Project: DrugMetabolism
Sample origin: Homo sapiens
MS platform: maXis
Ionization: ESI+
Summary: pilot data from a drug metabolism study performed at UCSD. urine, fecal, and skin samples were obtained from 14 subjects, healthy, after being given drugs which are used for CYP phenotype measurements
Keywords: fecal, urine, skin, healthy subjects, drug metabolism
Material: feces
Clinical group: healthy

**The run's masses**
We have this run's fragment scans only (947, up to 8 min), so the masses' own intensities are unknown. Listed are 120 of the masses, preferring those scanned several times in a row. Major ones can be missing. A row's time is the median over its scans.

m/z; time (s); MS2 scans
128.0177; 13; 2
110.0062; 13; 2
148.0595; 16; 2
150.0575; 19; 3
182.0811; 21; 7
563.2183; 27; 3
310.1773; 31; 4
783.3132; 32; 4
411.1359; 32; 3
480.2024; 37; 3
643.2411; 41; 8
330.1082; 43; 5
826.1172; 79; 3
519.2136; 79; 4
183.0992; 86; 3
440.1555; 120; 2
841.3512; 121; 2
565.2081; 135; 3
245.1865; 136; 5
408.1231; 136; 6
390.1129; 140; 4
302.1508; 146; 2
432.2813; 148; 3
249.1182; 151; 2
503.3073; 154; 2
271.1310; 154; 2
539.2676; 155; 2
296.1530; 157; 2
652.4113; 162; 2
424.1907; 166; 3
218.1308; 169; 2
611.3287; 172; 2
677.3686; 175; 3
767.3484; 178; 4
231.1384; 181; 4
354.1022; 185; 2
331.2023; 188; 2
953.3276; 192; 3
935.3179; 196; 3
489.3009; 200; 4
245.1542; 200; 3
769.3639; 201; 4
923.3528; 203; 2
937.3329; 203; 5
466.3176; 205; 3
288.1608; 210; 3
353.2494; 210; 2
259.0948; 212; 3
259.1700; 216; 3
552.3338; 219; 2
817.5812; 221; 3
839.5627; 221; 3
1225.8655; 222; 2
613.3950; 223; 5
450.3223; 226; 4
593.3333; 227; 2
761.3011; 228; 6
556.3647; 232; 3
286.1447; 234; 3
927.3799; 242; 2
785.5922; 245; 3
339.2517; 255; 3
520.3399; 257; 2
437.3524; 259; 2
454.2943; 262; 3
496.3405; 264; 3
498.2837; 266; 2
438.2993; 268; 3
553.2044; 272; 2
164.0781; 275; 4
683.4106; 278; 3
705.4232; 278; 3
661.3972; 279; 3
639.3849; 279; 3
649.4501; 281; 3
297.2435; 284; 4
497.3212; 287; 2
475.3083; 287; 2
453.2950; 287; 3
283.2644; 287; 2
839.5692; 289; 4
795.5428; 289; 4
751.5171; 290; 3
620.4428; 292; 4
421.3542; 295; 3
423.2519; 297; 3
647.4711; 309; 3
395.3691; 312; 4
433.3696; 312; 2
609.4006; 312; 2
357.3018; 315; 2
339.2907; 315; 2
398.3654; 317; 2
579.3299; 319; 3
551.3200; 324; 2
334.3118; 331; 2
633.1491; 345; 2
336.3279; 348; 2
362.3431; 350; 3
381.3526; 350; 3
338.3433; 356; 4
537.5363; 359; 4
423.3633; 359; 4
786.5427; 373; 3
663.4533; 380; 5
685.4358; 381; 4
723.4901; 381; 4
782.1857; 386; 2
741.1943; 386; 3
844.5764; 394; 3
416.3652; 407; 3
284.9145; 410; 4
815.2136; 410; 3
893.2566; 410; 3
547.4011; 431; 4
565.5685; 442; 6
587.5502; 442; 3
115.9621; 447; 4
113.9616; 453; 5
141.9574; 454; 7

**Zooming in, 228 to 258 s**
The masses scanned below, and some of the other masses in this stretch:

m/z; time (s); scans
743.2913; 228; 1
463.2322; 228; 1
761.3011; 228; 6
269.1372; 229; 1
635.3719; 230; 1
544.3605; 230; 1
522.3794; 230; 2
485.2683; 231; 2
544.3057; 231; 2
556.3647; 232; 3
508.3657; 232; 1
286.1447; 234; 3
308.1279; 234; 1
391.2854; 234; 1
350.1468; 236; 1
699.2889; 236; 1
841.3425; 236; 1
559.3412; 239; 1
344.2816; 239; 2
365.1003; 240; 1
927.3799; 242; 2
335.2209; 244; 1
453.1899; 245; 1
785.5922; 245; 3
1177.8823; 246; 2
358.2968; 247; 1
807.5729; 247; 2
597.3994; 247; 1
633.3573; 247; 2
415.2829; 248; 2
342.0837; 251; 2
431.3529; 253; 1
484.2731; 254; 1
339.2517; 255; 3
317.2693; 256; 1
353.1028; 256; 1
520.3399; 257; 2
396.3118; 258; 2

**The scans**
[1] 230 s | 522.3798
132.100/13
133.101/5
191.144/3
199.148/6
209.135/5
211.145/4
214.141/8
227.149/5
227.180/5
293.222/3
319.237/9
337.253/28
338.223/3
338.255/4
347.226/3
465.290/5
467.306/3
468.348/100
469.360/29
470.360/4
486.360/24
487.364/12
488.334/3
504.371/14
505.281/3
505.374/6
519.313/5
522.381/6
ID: Likely Leucocholic acid, CC(C)CC(NC(=O)CCC(C)C1CCC2C3C(O)CC4CC(O)CCC4(C)C3CC(O)C12C)C(=O)O or a close isomer (C30H51NO6, [M+H]+). (p = 0.84). Likely class: Steroids and steroid derivatives.
Ranked candidates for C30H51NO6 [M+H]+:
  Leucocholic acid, CC(C)CC(NC(=O)CCC(C)C1CCC2C3C(O)CC4CC(O)CCC4(C)C3CC(O)C12C)C(=O)O 0.31
  Ile-CA, CCC(C)C(NC(=O)CCC(C)C1CCC2C3C(O)CC4CC(O)CCC4(C)C3CC(O)C12C)C(=O)O 0.09
  CC(CCC(=O)NCCCCCC(=O)O)C1CCC2C3C(O)CC4CC(O)CCC4(C)C3CC(O)C12C 0.07
  not listed 0.53
Annotated peaks:
  m/z 132.100 C6H14NO2+
  m/z 199.148 C15H19+
  m/z 214.141 C11H20NO3+
  m/z 227.180 C17H23+
  m/z 468.348 C30H46NO3+ (3 H2O lost)
  m/z 486.360 C30H48NO4+ (2 H2O lost)
  m/z 522.381 precursor

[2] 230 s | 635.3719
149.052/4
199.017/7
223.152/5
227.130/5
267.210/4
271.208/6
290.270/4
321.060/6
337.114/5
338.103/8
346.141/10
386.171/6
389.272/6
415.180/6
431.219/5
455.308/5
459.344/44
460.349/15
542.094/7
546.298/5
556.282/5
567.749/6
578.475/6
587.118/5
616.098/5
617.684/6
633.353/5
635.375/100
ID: The ion is C33H56NaO10+. This ion alone may not settle the call.

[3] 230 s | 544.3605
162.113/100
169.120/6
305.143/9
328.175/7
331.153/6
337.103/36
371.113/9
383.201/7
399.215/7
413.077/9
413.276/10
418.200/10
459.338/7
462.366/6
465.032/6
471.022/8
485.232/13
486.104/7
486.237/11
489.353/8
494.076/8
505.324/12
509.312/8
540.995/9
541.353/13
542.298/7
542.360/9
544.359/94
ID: Comes out with scan 1, and together they fit one molecule, C30H51NO6, as [M+H]+ there and [M+Na]+ here. That would make the ion C30H51NNaO6+.
Annotated peaks:
  m/z 162.113 C7H16NO3+
  m/z 331.153 C17H24NaO5+
  m/z 399.215 C22H32NaO5+
  m/z 544.359 precursor

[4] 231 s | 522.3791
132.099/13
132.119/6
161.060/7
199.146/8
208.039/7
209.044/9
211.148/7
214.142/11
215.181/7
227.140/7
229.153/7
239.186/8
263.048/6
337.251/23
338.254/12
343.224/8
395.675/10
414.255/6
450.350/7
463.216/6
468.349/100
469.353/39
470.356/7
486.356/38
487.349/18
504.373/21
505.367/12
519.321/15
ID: The ion is C30H52NO6+. (p = 0.93).
Ranked candidates for C30H51NO6 [M+H]+:
  CC(CCC(=O)NCCCCCC(=O)O)C1CCC2C3C(O)CC4CC(O)CCC4(C)C3CC(O)C12C 0.20
  COC(=O)C(NC(=O)CCC(C)C1CCC2C3C(O)CC4CC(O)CCC4(C)C3CC(O)C12C)C(C)C 0.12
  CCOC(=O)CCCNC(=O)CCC(C)C1CCC2C3C(O)CC4CC(O)CCC4(C)C3CC(O)C12C 0.11
  not listed 0.57
Annotated peaks:
  m/z 161.060 C10H9O2+
  m/z 199.146 C15H19+
  m/z 209.044 C10H9O5+
  m/z 211.148 C16H19+
  m/z 214.142 C11H20NO3+
  m/z 227.140 C16H19O+
  m/z 338.254 C16H36NO6+
  m/z 468.349 C30H46NO3+ (3 H2O lost)
  m/z 486.356 C30H48NO4+ (2 H2O lost)

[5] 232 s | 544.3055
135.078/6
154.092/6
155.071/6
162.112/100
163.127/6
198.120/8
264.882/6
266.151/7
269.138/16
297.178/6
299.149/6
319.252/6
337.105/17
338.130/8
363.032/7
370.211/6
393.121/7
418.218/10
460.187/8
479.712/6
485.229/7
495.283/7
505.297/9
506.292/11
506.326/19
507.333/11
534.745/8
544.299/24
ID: Candidate ion formulas, none certain: C34H42NO5+ 0.23.

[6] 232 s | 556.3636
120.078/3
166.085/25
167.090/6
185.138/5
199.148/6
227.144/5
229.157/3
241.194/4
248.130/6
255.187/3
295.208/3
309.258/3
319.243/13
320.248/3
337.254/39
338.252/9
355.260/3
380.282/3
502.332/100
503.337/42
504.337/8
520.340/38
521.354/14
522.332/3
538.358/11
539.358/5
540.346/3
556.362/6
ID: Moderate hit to Phe-CA, CC(CCC(=O)NC(Cc1ccccc1)C(=O)O)C1CCC2C3C(O)CC4CC(O)CCC4(C)C3CC(O)C12C; C33H49NO6 as [M+H]+. The formula is firmer than the structure.
Annotated peaks:
  m/z 166.085 C9H12NO2+
  m/z 199.148 C15H19+
  m/z 227.144 C16H19O+
  m/z 229.157 C16H21O+
  m/z 241.194 C18H25+
  m/z 295.208 C14H31O6+
  m/z 309.258 C23H33+
  m/z 319.243 C24H31+
  m/z 337.254 C24H33O+
  m/z 355.260 C24H35O2+
  m/z 502.332 C33H44NO3+ (3 H2O lost)
  m/z 520.340 C33H46NO4+ (2 H2O lost)
  m/z 556.362 precursor

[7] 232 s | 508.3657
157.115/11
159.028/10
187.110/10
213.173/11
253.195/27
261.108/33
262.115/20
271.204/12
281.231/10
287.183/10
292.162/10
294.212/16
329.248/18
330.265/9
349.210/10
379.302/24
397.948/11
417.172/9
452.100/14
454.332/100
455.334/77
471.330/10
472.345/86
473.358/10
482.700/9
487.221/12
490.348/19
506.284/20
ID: Best ion formula, uncertain: C29H50NO6+. (p = 0.52).
Annotated peaks:
  m/z 159.028 C6H7O5+
  m/z 187.110 C13H15O+
  m/z 253.195 C19H25+
  m/z 271.204 C19H27O+
  m/z 287.183 C15H27O5+
  m/z 329.248 C22H33O2+
  m/z 330.265 C18H36NO4+
  m/z 379.302 C20H43O6+
  m/z 454.332 C29H44NO3+ (3 H2O lost)
  m/z 455.334 C26H47O6+ (C3H3N lost)
  m/z 472.345 C29H46NO4+ (2 H2O lost)
  m/z 490.348 C29H48NO5+ (H2O lost)

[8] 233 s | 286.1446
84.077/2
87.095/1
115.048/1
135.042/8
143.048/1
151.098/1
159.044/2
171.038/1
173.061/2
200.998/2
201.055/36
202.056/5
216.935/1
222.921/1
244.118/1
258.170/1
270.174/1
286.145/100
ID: The ion is C17H20NO3+. This scan alone may not settle the call. (p = 0.97).
Annotated peaks:
  m/z 159.044 C10H7O2+
  m/z 201.055 C12H9O3+ (C5H11N lost)
  m/z 286.145 precursor

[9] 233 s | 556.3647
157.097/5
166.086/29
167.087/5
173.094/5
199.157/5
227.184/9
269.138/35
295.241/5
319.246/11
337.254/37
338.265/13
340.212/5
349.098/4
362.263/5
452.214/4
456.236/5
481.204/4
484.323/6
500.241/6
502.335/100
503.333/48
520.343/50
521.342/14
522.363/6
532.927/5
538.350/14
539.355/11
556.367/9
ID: The ion is C33H50NO6+. (p = 1.00). Likely class: Steroids and steroid derivatives.
Annotated peaks:
  m/z 166.086 C9H12NO2+
  m/z 173.094 C12H13O+
  m/z 269.138 C14H21O5+
  m/z 295.241 C22H31+
  m/z 319.246 C17H35O5+
  m/z 338.265 C20H36NO3+
  m/z 340.212 C18H30NO5+
  m/z 456.236 C26H34NO6+
  m/z 484.323 C33H42NO2+
  m/z 503.333 C30H47O6+ (C3H3N lost)
  m/z 520.343 C33H46NO4+ (2 H2O lost)
  m/z 538.350 C33H48NO5+ (H2O lost)
  m/z 556.367 precursor

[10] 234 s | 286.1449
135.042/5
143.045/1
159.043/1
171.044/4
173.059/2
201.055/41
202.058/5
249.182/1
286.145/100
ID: [M+H]+ of Piperine (C17H19NO3); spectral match. O=C(C=CC=Cc1ccc2c(c1)OCO2)N1CCCCC1.
Annotated peaks:
  m/z 159.043 C10H7O2+
  m/z 171.044 C11H7O2+
  m/z 173.059 C11H9O2+
  m/z 201.055 C12H9O3+ (C5H11N lost)
  m/z 286.145 precursor

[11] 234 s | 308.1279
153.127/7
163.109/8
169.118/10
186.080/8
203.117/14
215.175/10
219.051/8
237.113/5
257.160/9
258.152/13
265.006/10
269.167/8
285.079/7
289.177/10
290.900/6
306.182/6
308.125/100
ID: Comes out with scan 10, and the two masses fit one molecule, C17H19NO3, as [M+H]+ there and [M+Na]+ here. That would make the ion C17H19NNaO3+.

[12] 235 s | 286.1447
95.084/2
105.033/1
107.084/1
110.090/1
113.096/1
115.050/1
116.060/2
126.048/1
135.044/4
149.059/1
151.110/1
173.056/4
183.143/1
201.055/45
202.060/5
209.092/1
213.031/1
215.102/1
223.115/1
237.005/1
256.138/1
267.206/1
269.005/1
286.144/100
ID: The ion is C17H20NO3+. This scan alone may not settle the call. (p = 0.97).
Annotated peaks:
  m/z 135.044 C8H7O2+
  m/z 201.055 C12H9O3+ (C5H11N lost)
  m/z 286.144 precursor

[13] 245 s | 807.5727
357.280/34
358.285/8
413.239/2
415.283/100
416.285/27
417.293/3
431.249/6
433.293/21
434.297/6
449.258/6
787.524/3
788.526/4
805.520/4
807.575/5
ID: The ion is C48H80NaO8+. (p = 1.00).
Annotated peaks:
  m/z 357.280 C24H37O2+
  m/z 807.575 precursor

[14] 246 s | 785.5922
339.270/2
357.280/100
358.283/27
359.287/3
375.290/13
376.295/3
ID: The ion is C48H81O8+. (p = 1.00). Likely class: Steroids and steroid derivatives.
Annotated peaks:
  m/z 357.280 C24H37O2+
  m/z 375.290 C24H39O3+

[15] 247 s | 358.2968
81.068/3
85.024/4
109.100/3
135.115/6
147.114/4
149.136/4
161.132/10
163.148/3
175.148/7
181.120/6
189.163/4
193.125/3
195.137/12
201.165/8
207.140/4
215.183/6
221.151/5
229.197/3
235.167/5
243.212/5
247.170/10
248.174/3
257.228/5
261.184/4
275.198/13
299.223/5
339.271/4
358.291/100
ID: Losses from the precursor: C3H9N to 299.223. Candidate ion formulas, none certain: C20H40NO4+ 0.24.

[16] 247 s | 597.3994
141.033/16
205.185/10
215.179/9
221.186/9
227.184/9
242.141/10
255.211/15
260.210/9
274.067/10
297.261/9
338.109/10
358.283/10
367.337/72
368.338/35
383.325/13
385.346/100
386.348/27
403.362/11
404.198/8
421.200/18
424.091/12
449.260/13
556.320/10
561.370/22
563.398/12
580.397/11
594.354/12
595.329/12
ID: Best ion formula, uncertain: C33H57O9+. (p = 0.80).
Annotated peaks:
  m/z 215.179 C16H23+
  m/z 255.211 C19H27+
  m/z 367.337 C27H43+
  m/z 385.346 C27H45O+

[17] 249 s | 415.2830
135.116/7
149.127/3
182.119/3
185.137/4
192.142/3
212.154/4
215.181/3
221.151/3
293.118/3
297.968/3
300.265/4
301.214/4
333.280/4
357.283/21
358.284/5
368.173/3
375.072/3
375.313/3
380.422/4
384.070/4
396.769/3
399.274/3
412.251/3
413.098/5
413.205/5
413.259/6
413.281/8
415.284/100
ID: Best ion formula, uncertain: C24H40NaO4+.

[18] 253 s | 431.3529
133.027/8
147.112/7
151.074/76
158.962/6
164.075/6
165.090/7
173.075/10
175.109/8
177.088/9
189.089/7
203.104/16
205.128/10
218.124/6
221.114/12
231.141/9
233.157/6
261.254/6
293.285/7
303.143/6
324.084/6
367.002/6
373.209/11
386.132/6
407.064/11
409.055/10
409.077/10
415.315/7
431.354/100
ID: Best ion formula, uncertain: C28H47O3+. (p = 0.76).
Annotated peaks:
  m/z 133.027 C8H5O2+
  m/z 151.074 C9H11O2+
  m/z 165.090 C10H13O2+
  m/z 189.089 C12H13O2+
  m/z 203.104 C13H15O2+
  m/z 293.285 C20H37O+
  m/z 431.354 precursor

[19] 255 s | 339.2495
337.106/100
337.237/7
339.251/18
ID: Best ion formula, uncertain: C18H36NaO4+. Much of the strong signal is not assigned to this ion.

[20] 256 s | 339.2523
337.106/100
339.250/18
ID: Best ion formula, uncertain: C18H36NaO4+. Much of the strong signal is not assigned to this ion.

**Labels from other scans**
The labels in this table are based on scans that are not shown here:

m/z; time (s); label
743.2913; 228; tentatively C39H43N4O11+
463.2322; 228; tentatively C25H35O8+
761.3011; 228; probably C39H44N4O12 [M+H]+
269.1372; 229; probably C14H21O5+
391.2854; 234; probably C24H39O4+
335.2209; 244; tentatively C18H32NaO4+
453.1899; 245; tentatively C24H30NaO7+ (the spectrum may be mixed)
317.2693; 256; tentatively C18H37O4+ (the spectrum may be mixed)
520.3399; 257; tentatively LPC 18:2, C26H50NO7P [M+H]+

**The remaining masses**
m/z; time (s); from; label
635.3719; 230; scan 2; probably C33H56NaO10+
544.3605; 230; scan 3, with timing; probably [M+Na]+ of the molecule that gives 522.3794 (likely Leucocholic acid or an isomer)
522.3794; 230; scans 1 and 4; likely Leucocholic acid or an isomer, C30H51NO6 [M+H]+
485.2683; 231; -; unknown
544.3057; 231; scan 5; unknown
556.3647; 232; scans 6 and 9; tentatively Phe-CA or an isomer, C33H49NO6 [M+H]+
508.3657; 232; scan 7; tentatively C29H50NO6+
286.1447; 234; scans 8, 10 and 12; putatively Piperine, C17H19NO3 [M+H]+
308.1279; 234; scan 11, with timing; probably [M+Na]+ of the molecule that gives 286.1447 (putatively Piperine)
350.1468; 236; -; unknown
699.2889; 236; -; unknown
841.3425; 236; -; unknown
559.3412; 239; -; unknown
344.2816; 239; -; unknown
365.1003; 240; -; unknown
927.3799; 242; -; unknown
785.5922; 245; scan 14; C48H81O8+
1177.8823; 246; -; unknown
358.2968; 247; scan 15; unknown
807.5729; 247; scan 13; C48H80NaO8+
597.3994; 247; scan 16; tentatively C33H57O9+
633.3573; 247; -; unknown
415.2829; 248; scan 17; tentatively C24H40NaO4+
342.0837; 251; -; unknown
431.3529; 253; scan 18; tentatively C28H47O3+
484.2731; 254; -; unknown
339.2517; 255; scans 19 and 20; tentatively C18H36NaO4+ (the spectrum may be mixed)
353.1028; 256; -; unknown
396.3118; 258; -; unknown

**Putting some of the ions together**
- At 230 s, 2 masses probably come from one molecule, likely Leucocholic acid or an isomer (C30H51NO6): 522.3794 [M+H]+ and 544.3605 [M+Na]+.
- At 234 s, 2 masses probably come from one molecule, putatively Piperine (C17H19NO3): 286.1447 [M+H]+ and 308.1279 [M+Na]+.